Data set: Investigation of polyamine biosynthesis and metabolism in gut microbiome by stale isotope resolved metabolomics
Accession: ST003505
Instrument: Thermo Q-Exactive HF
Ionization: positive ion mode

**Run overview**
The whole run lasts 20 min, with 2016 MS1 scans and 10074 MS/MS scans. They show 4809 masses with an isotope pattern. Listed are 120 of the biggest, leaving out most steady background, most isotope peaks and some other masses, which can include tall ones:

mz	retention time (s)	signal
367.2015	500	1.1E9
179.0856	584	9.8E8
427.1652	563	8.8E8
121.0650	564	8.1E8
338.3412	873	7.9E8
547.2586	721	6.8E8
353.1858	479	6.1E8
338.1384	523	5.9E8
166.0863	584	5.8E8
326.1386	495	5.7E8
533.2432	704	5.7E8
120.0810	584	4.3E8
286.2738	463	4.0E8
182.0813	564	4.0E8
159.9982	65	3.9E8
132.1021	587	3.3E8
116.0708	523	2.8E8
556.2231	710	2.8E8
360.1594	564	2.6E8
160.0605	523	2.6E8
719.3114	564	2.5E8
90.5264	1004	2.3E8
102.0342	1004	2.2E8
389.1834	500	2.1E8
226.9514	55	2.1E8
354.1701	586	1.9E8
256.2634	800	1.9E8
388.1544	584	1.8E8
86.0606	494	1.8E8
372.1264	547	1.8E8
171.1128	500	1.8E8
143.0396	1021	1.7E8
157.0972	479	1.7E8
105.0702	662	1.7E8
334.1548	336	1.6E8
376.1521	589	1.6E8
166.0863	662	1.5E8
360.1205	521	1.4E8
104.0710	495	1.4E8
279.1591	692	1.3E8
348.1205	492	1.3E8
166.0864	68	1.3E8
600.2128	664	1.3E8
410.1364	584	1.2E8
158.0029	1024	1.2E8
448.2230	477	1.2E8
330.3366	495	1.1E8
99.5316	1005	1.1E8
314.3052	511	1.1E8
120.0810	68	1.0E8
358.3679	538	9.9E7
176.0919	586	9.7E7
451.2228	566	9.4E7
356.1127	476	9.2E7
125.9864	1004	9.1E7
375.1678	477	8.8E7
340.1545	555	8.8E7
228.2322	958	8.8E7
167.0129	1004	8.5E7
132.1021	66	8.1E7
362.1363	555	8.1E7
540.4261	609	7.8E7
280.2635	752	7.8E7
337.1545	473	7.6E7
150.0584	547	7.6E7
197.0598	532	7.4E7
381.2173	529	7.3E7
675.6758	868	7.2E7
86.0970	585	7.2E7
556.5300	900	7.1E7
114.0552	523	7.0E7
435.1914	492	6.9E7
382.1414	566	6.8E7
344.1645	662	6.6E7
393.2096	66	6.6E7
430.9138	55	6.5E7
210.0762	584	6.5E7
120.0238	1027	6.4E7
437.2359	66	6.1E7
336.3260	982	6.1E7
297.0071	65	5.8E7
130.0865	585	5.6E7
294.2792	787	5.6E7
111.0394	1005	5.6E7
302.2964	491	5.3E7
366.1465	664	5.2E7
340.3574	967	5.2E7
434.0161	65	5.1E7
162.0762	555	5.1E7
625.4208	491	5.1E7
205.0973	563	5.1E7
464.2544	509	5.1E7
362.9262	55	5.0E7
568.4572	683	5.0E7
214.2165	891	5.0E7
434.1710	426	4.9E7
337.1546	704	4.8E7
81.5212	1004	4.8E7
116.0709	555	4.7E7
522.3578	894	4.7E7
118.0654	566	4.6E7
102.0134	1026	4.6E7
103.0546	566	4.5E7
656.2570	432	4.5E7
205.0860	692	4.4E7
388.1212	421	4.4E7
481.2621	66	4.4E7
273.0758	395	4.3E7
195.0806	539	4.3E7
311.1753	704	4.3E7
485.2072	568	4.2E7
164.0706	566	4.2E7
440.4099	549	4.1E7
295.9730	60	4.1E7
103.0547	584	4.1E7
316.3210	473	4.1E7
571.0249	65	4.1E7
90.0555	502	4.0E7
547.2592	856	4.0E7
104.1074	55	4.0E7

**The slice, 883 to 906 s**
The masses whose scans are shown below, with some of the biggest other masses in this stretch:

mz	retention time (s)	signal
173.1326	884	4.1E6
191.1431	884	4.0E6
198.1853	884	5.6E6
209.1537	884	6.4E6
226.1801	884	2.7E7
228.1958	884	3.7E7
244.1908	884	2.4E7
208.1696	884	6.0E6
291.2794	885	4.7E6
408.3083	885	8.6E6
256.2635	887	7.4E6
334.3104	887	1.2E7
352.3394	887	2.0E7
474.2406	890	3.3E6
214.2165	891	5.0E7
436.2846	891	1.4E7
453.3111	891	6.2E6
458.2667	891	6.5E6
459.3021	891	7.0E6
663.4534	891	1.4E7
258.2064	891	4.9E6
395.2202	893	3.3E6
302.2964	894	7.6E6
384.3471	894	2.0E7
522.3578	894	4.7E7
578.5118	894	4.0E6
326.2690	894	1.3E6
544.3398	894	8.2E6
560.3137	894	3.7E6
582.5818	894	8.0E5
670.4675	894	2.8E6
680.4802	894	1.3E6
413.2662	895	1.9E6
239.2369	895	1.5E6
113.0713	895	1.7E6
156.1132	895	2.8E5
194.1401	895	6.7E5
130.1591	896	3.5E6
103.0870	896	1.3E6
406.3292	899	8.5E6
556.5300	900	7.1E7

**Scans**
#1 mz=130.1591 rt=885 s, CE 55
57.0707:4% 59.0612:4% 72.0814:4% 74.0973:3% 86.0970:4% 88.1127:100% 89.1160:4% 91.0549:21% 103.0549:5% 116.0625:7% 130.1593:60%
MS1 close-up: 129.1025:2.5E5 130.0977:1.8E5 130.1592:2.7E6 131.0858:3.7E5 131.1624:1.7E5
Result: Peaks explained: 88.1127 C5H14N+, 86.0970 C5H12N+, 72.0814 C4H10N+. Composition C8H20N+; not identified further. Estimated probability 1.00. Class: Organonitrogen compounds.

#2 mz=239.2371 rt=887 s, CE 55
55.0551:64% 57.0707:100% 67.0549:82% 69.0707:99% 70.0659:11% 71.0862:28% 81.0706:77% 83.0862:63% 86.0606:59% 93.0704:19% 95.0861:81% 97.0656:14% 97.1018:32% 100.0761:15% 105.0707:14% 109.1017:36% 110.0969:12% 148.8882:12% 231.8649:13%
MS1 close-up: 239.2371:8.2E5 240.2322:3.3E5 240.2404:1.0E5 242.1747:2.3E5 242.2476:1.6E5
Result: Fragments with one fitting formula: 95.0861 C7H11+, 83.0862 C6H11+, 81.0706 C6H9+, 69.0707 C5H9+, 67.0549 C5H7+. No confident formula. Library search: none.

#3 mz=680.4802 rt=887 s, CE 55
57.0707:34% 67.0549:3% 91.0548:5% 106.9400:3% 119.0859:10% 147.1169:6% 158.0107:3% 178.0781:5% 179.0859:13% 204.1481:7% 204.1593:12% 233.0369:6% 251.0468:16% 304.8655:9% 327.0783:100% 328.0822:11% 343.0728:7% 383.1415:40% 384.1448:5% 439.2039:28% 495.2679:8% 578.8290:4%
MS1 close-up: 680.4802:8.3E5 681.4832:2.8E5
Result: Assigned product ions: 383.1415 C22H24O4P+, 179.0859 C14H11+, 57.0707 C4H9+. C42H67NO4P+; most likely C42H63O4P as [M+NH4]+. No structure assigned.

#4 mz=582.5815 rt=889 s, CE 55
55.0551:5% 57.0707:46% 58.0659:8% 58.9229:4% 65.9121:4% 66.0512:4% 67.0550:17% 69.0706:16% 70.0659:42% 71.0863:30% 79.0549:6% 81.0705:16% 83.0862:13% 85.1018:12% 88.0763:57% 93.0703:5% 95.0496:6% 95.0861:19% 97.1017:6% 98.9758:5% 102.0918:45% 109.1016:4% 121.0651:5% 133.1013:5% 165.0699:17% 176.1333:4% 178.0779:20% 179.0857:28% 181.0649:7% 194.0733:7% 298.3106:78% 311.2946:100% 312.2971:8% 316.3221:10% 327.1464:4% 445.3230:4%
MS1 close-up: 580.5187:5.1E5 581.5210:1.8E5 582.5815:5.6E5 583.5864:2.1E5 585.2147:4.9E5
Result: Assigned ions: 95.0861 C7H11+, 71.0863 C5H11+, 67.0550 C5H7+, 57.0707 C4H9+. Composition C37H76NO3+; not identified further. Estimated probability 0.98.

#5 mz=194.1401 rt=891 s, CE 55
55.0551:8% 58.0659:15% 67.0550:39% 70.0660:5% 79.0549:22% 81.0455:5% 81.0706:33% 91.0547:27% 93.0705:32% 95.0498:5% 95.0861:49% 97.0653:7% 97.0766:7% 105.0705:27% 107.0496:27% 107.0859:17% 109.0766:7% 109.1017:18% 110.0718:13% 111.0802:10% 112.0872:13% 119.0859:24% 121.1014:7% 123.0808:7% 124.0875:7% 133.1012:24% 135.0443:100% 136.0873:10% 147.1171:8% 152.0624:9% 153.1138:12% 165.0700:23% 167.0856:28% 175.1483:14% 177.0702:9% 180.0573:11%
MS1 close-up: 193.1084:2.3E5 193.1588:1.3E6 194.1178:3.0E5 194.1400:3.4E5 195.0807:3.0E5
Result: Composition C9H16N5+; not identified further. Another ion of the same compound would help confirm this. Estimated probability 0.93. The spectrum may be mixed.

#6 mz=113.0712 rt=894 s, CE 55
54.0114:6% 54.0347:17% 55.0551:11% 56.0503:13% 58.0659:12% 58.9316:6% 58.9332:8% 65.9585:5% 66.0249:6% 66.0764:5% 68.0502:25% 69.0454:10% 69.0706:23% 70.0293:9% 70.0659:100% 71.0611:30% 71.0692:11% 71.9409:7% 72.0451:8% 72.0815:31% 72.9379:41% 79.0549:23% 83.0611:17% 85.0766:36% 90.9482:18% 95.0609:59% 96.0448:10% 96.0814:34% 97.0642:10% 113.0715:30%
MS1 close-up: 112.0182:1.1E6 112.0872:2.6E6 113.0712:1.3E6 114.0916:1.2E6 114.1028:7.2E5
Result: Mass differences fit H2O to 95.0609, CO to 85.0766, C2H2O to 71.0611, HNCO to 70.0659. Peaks explained: 95.0609 C5H7N2+, 85.0766 C4H9N2+, 70.0659 C4H8N+. Ion formula probably C5H9N2O+. Estimated probability 0.80.

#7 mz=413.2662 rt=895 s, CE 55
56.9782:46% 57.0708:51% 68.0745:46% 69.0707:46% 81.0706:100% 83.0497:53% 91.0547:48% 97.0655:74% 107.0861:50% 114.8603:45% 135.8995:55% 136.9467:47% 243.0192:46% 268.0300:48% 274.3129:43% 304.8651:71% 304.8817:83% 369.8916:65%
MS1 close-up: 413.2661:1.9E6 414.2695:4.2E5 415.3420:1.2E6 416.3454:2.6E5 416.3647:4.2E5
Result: Ion formula probably C24H38NaO4+. A better scan would help confirm this. Some main peaks are unassigned, so the spectrum may be mixed.

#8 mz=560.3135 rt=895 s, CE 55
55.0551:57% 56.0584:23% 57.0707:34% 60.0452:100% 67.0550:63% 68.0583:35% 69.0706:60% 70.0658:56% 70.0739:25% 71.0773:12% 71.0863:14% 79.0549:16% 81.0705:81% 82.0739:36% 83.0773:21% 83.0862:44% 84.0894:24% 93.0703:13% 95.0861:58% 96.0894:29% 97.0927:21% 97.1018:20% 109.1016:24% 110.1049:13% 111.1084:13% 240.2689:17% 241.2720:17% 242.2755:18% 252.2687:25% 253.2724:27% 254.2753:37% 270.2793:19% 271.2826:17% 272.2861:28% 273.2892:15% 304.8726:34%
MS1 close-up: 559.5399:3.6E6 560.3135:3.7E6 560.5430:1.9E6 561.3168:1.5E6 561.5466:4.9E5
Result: Ion formula probably C33H47KNO4+. Another ion of the same compound would help confirm this. Estimated probability 0.64. The spectrum may be mixed.

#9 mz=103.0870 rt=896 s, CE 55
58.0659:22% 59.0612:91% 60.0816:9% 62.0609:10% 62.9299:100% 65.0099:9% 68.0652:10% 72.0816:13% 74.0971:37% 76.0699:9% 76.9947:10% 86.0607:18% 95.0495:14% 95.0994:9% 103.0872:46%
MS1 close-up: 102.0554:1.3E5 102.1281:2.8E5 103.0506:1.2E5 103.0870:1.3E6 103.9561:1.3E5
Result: Mass differences fit NH3 to 86.0607, CH3NO to 58.0659. Peaks explained: 86.0607 C4H8NO+, 62.0609 C2H8NO+, 59.0612 C2H7N2+, 58.0659 C3H8N+. Ion formula probably C4H11N2O+.

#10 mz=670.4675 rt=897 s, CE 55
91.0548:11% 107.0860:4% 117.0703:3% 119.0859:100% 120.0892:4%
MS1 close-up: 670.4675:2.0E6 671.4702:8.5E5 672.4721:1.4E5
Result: Tentative formulas, best first: C40H64NO7+, score 0.82. Top candidate: [M+H]+ of C40H63NO7. Under C40H64NO7+: fragment formulas: 119.0859 C9H11+, 91.0548 C7H7+. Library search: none.

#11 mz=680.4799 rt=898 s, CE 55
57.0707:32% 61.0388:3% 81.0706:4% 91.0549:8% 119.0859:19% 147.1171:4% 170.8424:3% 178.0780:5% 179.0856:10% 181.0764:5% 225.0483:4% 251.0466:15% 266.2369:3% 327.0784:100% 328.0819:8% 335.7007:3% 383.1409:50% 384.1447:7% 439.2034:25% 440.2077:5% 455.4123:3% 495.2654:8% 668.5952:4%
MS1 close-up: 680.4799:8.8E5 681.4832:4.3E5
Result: Peaks explained: 119.0859 C9H11+, 57.0707 C4H9+. C42H67NO4P+; most likely C42H63O4P as [M+NH4]+. No structure assigned.

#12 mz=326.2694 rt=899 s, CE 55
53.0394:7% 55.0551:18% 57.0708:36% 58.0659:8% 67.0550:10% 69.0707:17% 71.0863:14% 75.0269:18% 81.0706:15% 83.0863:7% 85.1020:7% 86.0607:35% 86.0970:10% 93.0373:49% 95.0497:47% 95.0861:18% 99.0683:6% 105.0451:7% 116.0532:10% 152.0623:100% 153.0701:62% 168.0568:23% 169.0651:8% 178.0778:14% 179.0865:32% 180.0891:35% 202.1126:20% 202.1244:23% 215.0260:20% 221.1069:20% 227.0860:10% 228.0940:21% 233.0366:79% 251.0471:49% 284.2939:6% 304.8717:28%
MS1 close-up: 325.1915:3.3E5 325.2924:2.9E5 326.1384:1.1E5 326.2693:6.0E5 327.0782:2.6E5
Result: Peaks explained: 95.0497 C6H7O+, 57.0708 C4H9+. Ion formula probably C19H36NO3+.

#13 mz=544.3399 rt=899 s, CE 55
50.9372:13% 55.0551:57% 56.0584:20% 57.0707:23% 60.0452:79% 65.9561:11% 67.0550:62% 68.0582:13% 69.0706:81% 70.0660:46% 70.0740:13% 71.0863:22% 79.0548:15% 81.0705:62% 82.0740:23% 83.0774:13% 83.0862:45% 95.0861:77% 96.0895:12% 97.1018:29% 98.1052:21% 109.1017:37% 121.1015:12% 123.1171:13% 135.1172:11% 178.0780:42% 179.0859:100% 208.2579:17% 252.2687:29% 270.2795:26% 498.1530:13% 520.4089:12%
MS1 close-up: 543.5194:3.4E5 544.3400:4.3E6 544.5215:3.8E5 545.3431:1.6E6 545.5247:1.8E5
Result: Elutes with scan 8, and together they fit one molecule, C33H47NO4, as [M+K]+ there and [M+Na]+ here. So this ion is probably C33H47NNaO4+.

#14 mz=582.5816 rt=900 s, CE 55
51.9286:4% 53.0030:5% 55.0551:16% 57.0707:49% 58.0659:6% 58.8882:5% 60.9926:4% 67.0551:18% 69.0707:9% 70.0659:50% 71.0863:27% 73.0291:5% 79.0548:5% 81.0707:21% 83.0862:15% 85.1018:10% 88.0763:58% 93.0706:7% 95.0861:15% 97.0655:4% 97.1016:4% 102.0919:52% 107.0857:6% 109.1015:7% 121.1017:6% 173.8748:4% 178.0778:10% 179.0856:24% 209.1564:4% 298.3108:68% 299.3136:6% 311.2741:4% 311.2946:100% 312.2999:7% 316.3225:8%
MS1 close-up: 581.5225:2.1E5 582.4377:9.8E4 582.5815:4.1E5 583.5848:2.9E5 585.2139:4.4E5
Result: Composition C37H76NO3+; not identified further. A better scan would help confirm this. Estimated probability 0.96.

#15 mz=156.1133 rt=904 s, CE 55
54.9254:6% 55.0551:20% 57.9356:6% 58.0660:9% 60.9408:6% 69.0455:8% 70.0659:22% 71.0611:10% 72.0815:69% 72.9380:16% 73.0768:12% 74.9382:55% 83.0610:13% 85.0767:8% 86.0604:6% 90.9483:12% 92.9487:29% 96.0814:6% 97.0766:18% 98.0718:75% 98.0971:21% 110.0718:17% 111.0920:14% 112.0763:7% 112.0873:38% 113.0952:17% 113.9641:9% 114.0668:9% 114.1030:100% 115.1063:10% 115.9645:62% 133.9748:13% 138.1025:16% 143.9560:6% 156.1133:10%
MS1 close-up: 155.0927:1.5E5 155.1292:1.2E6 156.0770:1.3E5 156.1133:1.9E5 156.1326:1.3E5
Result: Mass differences fit C2H2O to 114.1030. Fragment formulas: 114.1030 C5H12N3+, 98.0718 C4H8N3+, 72.0815 C4H10N+. Ion formula probably C7H14N3O+. Estimated probability 0.81. The spectrum may be mixed.

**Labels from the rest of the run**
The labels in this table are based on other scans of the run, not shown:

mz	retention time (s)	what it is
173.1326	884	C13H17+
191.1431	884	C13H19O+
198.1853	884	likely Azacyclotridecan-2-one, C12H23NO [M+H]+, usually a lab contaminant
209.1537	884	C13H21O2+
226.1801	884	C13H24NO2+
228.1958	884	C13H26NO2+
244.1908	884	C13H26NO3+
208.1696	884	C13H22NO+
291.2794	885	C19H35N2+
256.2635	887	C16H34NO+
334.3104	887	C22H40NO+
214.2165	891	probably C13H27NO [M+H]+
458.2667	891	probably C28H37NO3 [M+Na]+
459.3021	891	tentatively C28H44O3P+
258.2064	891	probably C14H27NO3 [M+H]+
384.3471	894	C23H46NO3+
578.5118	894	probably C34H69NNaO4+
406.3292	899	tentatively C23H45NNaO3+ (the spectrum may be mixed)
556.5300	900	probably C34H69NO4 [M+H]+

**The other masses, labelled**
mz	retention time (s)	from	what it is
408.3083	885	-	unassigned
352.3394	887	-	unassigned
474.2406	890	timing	probably [M+K]+ of the molecule that gives 458.2667 (C28H37NO3)
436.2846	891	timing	probably [M+H]+ of the molecule that gives 458.2667 (C28H37NO3)
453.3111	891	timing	probably [M+NH4]+ of the molecule that gives 458.2667 (C28H37NO3)
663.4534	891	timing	probably [M+H]+ of the molecule that gives 680.4802 (C42H63O4P)
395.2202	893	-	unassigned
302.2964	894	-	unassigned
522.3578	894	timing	probably [M+H]+ of the molecule that gives 544.3398 (tentatively C33H47NO4)
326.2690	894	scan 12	tentatively C19H36NO3+
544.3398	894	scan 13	tentatively C33H47NNaO4+, which with 522.3578 and 560.3137 fits [M+Na]+ of C33H47NO4
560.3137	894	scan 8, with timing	probably [M+K]+ of the molecule that gives 544.3398 (tentatively C33H47NO4)
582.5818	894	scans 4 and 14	C37H76NO3+
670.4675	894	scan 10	unassigned
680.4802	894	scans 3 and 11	probably C42H63O4P [M+NH4]+
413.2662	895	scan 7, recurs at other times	tentatively C24H38NaO4+ (the spectrum may be mixed) (perhaps background, or a peak's tail)
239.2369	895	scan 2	unassigned
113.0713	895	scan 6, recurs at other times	tentatively C5H9N2O+ (perhaps background, or a peak's tail)
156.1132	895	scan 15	tentatively C7H14N3O+ (the spectrum may be mixed)
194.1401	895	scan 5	probably C9H16N5+ (the spectrum may be mixed)
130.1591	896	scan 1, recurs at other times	C8H20N+ (perhaps background, or a peak's tail)
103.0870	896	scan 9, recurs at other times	tentatively C4H11N2O+ (perhaps background, or a peak's tail)

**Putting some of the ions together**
- At 891 s, 4 masses probably come from one molecule, C28H37NO3: 458.2667 [M+Na]+, 436.2846 [M+H]+, 453.3111 [M+NH4]+ and 474.2406 [M+K]+.
- At 894 s, 2 masses probably come from one molecule, C42H63O4P: 680.4802 [M+NH4]+ and 663.4534 [M+H]+.
- At 894 s, 3 masses probably come from one molecule, C33H47NO4: 544.3398 [M+Na]+, 522.3578 [M+H]+ and 560.3137 [M+K]+.